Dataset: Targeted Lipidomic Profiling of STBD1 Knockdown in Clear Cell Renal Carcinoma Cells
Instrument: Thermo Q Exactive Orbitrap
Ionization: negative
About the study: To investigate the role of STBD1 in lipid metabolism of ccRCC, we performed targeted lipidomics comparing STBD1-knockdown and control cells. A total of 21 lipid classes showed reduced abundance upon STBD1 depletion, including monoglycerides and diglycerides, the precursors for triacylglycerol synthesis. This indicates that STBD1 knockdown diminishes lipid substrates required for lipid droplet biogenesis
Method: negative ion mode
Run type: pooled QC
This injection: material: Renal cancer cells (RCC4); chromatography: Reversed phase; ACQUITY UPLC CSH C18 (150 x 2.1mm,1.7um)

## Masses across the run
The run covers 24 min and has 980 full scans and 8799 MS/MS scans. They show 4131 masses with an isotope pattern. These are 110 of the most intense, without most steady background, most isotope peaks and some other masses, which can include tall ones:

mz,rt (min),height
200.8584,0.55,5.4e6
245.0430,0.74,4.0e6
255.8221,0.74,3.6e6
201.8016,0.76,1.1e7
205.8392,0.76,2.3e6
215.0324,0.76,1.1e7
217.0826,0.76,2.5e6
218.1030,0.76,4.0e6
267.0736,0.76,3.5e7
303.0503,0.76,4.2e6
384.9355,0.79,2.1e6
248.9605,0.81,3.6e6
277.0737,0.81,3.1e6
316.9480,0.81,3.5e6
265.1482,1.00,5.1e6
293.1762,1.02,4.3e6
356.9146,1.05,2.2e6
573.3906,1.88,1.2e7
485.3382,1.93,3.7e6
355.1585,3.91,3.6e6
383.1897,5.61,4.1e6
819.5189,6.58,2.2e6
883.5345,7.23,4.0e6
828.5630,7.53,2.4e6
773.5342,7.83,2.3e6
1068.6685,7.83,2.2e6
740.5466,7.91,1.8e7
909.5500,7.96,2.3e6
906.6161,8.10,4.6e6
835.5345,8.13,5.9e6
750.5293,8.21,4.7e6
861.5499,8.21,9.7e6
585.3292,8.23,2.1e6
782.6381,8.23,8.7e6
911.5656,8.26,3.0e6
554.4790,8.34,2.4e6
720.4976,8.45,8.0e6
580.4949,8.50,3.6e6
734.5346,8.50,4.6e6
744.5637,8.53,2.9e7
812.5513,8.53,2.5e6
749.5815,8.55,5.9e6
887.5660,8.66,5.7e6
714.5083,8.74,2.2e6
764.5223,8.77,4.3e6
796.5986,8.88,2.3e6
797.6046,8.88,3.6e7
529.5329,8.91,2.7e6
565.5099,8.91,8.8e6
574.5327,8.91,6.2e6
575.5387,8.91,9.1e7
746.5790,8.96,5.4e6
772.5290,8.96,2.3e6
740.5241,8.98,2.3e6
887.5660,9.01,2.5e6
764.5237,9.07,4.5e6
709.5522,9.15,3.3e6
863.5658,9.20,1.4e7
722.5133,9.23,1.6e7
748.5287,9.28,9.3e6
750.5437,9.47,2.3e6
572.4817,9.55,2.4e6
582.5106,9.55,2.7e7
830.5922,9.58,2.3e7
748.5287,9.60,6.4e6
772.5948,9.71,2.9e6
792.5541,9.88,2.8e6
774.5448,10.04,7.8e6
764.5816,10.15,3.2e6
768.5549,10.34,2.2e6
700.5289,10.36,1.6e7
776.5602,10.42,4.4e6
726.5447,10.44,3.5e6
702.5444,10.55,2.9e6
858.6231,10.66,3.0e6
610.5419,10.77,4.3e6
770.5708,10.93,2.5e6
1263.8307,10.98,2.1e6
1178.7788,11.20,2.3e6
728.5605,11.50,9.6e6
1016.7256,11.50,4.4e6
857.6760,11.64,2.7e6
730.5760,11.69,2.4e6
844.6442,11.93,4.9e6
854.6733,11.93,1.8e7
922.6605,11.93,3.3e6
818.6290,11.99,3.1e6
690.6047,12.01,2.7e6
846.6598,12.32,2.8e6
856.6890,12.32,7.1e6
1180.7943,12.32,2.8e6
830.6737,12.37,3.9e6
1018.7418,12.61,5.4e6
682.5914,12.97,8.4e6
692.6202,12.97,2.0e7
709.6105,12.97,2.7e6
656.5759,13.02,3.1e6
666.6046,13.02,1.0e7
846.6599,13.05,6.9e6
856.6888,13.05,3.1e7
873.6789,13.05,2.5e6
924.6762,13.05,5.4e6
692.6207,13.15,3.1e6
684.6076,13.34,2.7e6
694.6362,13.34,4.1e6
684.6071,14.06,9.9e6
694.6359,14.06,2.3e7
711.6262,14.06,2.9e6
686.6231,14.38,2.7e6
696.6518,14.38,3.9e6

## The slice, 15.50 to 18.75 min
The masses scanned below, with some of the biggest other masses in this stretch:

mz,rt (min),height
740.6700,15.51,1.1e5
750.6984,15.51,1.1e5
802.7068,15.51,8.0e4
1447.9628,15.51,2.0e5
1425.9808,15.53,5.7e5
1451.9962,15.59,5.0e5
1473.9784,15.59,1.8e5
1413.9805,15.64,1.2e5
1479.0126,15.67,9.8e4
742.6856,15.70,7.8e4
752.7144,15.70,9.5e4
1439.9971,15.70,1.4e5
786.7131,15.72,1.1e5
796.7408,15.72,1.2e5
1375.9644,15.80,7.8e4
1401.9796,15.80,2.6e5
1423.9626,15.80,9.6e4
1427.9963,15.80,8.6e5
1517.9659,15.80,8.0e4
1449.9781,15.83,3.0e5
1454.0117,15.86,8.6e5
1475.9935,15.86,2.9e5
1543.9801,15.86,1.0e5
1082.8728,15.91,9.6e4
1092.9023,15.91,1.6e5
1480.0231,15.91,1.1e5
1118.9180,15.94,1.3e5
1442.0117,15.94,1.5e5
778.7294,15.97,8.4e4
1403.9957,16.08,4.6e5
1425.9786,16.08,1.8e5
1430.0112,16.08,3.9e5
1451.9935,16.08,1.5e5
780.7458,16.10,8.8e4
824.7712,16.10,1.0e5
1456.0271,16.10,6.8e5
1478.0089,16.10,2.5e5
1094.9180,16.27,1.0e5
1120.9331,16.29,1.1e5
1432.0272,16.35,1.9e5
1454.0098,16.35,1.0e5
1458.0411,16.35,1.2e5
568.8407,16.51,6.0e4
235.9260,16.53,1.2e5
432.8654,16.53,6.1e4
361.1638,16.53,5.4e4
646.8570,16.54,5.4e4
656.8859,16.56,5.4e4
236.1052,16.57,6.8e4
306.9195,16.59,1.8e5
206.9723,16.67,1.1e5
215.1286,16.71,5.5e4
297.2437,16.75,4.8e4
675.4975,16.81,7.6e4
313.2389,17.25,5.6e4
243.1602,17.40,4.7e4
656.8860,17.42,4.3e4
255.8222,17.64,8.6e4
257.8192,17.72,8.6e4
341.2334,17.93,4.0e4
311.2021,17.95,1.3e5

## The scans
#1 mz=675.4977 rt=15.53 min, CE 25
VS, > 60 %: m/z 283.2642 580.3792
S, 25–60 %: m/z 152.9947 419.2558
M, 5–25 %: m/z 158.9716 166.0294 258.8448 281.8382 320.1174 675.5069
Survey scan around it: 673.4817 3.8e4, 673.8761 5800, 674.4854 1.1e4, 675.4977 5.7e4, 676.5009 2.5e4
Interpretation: Likely the lipid PA 34:0 (C37H73O8P, [M-H]-).

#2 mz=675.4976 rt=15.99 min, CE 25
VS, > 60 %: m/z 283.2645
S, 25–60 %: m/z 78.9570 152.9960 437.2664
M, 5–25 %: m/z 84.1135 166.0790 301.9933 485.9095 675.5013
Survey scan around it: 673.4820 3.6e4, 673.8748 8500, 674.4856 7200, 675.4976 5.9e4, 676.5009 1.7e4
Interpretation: A weak lead: PA 34:0, C37H73O8P, [M-H]-. (p = 0.51).
Peak assignments: 152.9960 C3H6O5P-; 166.0790 C13H10-•; 283.2645 C18H35O2-; 437.2664 C21H42O7P-; 675.5013 precursor

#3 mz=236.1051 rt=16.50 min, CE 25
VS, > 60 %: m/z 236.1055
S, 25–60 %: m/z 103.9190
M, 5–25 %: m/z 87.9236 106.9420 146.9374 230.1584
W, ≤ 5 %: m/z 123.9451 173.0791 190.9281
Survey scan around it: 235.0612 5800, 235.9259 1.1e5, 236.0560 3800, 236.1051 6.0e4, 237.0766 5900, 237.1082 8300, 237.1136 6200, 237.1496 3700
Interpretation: Reads as inorganic or metal-containing ion. (p = 0.80) The spectrum may be mixed.

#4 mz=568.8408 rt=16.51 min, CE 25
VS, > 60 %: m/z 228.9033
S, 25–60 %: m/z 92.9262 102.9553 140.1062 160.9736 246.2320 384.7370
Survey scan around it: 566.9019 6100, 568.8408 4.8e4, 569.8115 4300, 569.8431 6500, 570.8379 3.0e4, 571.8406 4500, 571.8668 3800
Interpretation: Reads as inorganic or metal-containing ion. (p = 0.65)

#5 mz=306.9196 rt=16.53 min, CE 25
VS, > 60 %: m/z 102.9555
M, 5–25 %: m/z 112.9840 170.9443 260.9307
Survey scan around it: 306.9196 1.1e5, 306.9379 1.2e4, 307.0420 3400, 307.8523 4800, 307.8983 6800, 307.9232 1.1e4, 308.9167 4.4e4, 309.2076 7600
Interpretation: Reads as inorganic or metal-containing ion. (p = 0.80)

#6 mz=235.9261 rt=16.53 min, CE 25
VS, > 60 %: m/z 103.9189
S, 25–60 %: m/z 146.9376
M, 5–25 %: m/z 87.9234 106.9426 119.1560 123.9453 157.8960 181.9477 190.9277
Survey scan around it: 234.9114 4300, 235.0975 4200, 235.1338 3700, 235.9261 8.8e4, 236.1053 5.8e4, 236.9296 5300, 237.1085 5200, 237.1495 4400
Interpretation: Reads as inorganic or metal-containing ion. (p = 0.80)

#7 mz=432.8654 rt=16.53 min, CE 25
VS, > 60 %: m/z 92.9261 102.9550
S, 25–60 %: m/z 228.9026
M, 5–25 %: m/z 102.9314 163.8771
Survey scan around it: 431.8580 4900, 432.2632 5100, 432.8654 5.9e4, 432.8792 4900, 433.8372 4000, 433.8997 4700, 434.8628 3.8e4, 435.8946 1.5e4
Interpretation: Reads as inorganic or metal-containing ion. (p = 0.65)

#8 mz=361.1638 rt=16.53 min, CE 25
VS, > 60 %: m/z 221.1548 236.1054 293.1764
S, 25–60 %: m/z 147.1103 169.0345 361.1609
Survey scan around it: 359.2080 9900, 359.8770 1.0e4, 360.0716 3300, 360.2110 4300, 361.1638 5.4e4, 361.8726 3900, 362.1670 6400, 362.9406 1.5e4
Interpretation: Ion C18H26NaO6-, likely [M-H+HCOONa]- of C17H26O4; structure open. This ion alone may not settle the call. (p = 0.75).
Peak assignments: 221.1548 C14H21O2-; 236.1054 C13H16O4-•; 293.1764 C17H25O4- (loss of CHNaO2); 361.1609 precursor

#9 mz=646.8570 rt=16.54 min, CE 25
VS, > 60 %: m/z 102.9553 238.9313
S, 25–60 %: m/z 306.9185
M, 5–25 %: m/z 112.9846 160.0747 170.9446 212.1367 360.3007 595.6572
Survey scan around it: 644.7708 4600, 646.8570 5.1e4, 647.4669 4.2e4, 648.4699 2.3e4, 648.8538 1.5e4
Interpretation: Reads as inorganic or metal-containing ion. (p = 0.80)

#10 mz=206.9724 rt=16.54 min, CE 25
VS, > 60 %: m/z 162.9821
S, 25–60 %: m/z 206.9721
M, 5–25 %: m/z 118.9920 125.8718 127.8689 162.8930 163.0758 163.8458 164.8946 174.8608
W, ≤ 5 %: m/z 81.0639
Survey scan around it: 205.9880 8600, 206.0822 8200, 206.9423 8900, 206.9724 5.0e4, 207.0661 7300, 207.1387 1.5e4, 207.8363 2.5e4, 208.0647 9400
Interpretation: Reads as inorganic or metal-containing ion. (p = 0.80)

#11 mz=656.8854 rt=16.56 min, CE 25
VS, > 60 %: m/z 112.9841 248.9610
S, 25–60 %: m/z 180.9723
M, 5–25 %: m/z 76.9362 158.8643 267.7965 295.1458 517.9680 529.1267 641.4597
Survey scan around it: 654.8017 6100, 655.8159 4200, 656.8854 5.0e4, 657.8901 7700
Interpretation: Reads as inorganic or metal-containing ion. (p = 0.80)

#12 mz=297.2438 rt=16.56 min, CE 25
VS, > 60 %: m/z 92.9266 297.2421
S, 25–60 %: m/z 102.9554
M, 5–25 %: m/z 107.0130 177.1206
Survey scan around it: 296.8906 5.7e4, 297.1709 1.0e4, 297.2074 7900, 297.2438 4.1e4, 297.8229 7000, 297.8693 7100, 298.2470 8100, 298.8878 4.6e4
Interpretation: Best ion formula, uncertain: C18H33O3-. Much of the strong signal is not assigned to this ion. The spectrum may be mixed.

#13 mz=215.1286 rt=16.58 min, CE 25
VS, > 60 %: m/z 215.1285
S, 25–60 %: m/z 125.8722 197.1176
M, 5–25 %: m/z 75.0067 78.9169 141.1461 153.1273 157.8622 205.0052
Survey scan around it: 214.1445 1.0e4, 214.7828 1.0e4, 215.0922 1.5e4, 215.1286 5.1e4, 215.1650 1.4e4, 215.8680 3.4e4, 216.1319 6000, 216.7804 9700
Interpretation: Best ion formula, uncertain: C11H19O4-. This spectrum alone may not be enough to confirm it.

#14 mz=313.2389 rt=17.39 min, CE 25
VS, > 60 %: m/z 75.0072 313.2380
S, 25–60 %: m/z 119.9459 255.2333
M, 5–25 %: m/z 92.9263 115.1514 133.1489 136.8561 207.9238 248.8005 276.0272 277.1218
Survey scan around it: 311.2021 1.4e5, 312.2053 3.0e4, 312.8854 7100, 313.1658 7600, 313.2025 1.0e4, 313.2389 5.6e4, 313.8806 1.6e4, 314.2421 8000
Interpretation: Best ion formula, uncertain: C18H33O4-. A better scan would help confirm this. Much of the strong signal is not assigned to this ion.

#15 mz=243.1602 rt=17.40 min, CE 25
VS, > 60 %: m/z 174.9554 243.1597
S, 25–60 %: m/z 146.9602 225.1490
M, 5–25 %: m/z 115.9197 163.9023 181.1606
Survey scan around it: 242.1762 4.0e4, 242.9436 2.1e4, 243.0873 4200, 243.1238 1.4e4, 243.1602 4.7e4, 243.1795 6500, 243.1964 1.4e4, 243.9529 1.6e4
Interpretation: Best ion formula, uncertain: C13H23O4-. The spectrum may be mixed.

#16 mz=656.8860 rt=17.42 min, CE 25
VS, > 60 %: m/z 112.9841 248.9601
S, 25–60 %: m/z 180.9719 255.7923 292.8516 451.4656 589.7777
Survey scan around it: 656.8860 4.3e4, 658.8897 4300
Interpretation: Reads as inorganic or metal-containing ion. (p = 0.80)

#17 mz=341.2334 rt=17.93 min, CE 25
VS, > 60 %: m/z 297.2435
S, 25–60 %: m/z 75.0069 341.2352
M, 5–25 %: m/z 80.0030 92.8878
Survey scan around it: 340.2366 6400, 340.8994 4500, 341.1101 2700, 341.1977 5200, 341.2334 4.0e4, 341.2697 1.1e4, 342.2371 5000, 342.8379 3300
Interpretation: Best ion formula, uncertain: C19H33O5-. (p = 0.88).
Peak assignments: 297.2435 C18H33O3- (loss of CO2); 341.2352 precursor

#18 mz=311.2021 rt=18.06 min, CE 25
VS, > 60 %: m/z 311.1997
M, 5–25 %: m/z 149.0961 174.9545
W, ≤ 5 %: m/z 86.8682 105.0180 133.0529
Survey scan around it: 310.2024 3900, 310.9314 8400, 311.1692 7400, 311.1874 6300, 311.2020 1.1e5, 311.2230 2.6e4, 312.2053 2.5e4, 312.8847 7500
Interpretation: Best ion formula, uncertain: C21H27O2-.

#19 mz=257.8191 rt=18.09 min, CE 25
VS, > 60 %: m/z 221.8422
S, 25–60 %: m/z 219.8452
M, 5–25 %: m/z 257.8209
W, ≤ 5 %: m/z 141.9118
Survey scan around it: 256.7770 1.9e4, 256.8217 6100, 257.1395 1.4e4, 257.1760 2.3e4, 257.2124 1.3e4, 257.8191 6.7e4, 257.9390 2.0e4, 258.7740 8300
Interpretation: Reads as inorganic or metal-containing ion. A better scan would help confirm this. (p = 0.78)

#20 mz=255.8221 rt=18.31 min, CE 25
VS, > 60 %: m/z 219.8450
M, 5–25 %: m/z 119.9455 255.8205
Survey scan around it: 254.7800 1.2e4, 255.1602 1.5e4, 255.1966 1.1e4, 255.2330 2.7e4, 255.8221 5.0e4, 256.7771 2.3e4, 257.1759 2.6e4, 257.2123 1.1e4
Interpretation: Reads as inorganic or metal-containing ion. (p = 0.65)

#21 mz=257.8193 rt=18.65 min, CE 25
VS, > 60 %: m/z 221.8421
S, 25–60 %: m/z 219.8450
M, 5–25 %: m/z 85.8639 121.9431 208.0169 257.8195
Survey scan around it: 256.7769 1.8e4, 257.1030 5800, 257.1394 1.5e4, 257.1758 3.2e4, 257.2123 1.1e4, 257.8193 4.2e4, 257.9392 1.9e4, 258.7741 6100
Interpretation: Reads as inorganic or metal-containing ion. (p = 0.65)

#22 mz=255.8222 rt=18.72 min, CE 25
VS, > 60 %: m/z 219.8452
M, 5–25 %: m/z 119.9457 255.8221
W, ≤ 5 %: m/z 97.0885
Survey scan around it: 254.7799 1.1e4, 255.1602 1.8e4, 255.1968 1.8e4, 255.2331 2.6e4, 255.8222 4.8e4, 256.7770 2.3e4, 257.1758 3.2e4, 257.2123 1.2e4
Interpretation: Reads as inorganic or metal-containing ion. A better scan would help confirm this. (p = 0.78)

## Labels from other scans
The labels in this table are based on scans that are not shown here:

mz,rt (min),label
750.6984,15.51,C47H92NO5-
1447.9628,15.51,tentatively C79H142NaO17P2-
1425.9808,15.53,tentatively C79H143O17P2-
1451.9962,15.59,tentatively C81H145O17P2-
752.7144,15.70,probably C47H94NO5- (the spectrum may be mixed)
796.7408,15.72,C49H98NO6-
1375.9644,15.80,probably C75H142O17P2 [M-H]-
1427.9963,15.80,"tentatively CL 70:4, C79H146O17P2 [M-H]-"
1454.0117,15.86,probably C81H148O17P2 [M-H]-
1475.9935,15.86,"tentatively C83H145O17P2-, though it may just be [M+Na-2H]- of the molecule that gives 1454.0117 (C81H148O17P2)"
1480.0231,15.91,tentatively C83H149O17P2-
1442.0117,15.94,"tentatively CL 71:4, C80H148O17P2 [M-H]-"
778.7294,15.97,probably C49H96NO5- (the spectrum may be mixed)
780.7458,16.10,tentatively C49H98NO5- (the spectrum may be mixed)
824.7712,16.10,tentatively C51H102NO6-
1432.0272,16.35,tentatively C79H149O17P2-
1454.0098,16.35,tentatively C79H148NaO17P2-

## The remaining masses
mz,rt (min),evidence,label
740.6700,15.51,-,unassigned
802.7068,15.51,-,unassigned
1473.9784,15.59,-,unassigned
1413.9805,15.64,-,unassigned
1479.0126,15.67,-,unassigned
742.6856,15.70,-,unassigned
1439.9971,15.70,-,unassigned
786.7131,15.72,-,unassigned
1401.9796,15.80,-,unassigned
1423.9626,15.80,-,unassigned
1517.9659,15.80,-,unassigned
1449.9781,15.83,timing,probably [M+Na-2H]- of the molecule that gives 1427.9963 (tentatively CL 70:4)
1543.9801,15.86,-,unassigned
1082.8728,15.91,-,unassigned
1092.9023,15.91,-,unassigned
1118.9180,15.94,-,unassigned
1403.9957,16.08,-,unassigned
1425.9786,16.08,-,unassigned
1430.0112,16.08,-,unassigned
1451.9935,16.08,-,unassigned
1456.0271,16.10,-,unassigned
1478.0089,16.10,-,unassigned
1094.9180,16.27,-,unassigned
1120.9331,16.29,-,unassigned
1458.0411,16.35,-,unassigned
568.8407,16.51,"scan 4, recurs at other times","probably an inorganic or metal-containing ion (perhaps background, or a peak's tail)"
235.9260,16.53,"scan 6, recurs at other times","probably an inorganic or metal-containing ion (perhaps background, or a peak's tail)"
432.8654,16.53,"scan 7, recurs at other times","probably an inorganic or metal-containing ion (perhaps background, or a peak's tail)"
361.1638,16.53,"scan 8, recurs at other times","probably C17H26O4 [M-H+HCOONa]- (perhaps background, or a peak's tail)"
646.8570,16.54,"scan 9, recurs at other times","probably an inorganic or metal-containing ion (perhaps background, or a peak's tail)"
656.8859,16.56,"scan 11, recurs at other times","probably an inorganic or metal-containing ion (perhaps background, or a peak's tail)"
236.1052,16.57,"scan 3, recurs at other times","probably an inorganic or metal-containing ion (perhaps background, or a peak's tail)"
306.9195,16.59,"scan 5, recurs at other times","probably an inorganic or metal-containing ion (perhaps background, or a peak's tail)"
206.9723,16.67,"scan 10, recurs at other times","probably an inorganic or metal-containing ion (perhaps background, or a peak's tail)"
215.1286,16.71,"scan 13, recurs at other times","tentatively C11H19O4- (perhaps background, or a peak's tail)"
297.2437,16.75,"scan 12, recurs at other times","tentatively C18H33O3- (the spectrum may be mixed) (perhaps background, or a peak's tail)"
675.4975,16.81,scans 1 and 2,"likely PA 34:0, C37H73O8P [M-H]-"
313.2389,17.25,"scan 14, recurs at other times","tentatively C18H33O4- (the spectrum may be mixed) (perhaps background, or a peak's tail)"
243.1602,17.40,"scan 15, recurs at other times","tentatively C13H23O4- (the spectrum may be mixed) (perhaps background, or a peak's tail)"
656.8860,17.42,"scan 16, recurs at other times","probably an inorganic or metal-containing ion (perhaps background, or a peak's tail)"
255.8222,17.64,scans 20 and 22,probably an inorganic or metal-containing ion
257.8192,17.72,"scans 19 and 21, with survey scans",probably an isotope peak of 255.8222
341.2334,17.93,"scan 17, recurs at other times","tentatively C19H33O5- (perhaps background, or a peak's tail)"
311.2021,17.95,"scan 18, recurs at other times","tentatively C21H27O2- (perhaps background, or a peak's tail)"

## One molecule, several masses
- At 15.80 min, 2 masses probably come from one molecule, tentatively CL 70:4 (C79H146O17P2): 1427.9963 [M-H]- and 1449.9781 [M+Na-2H]-.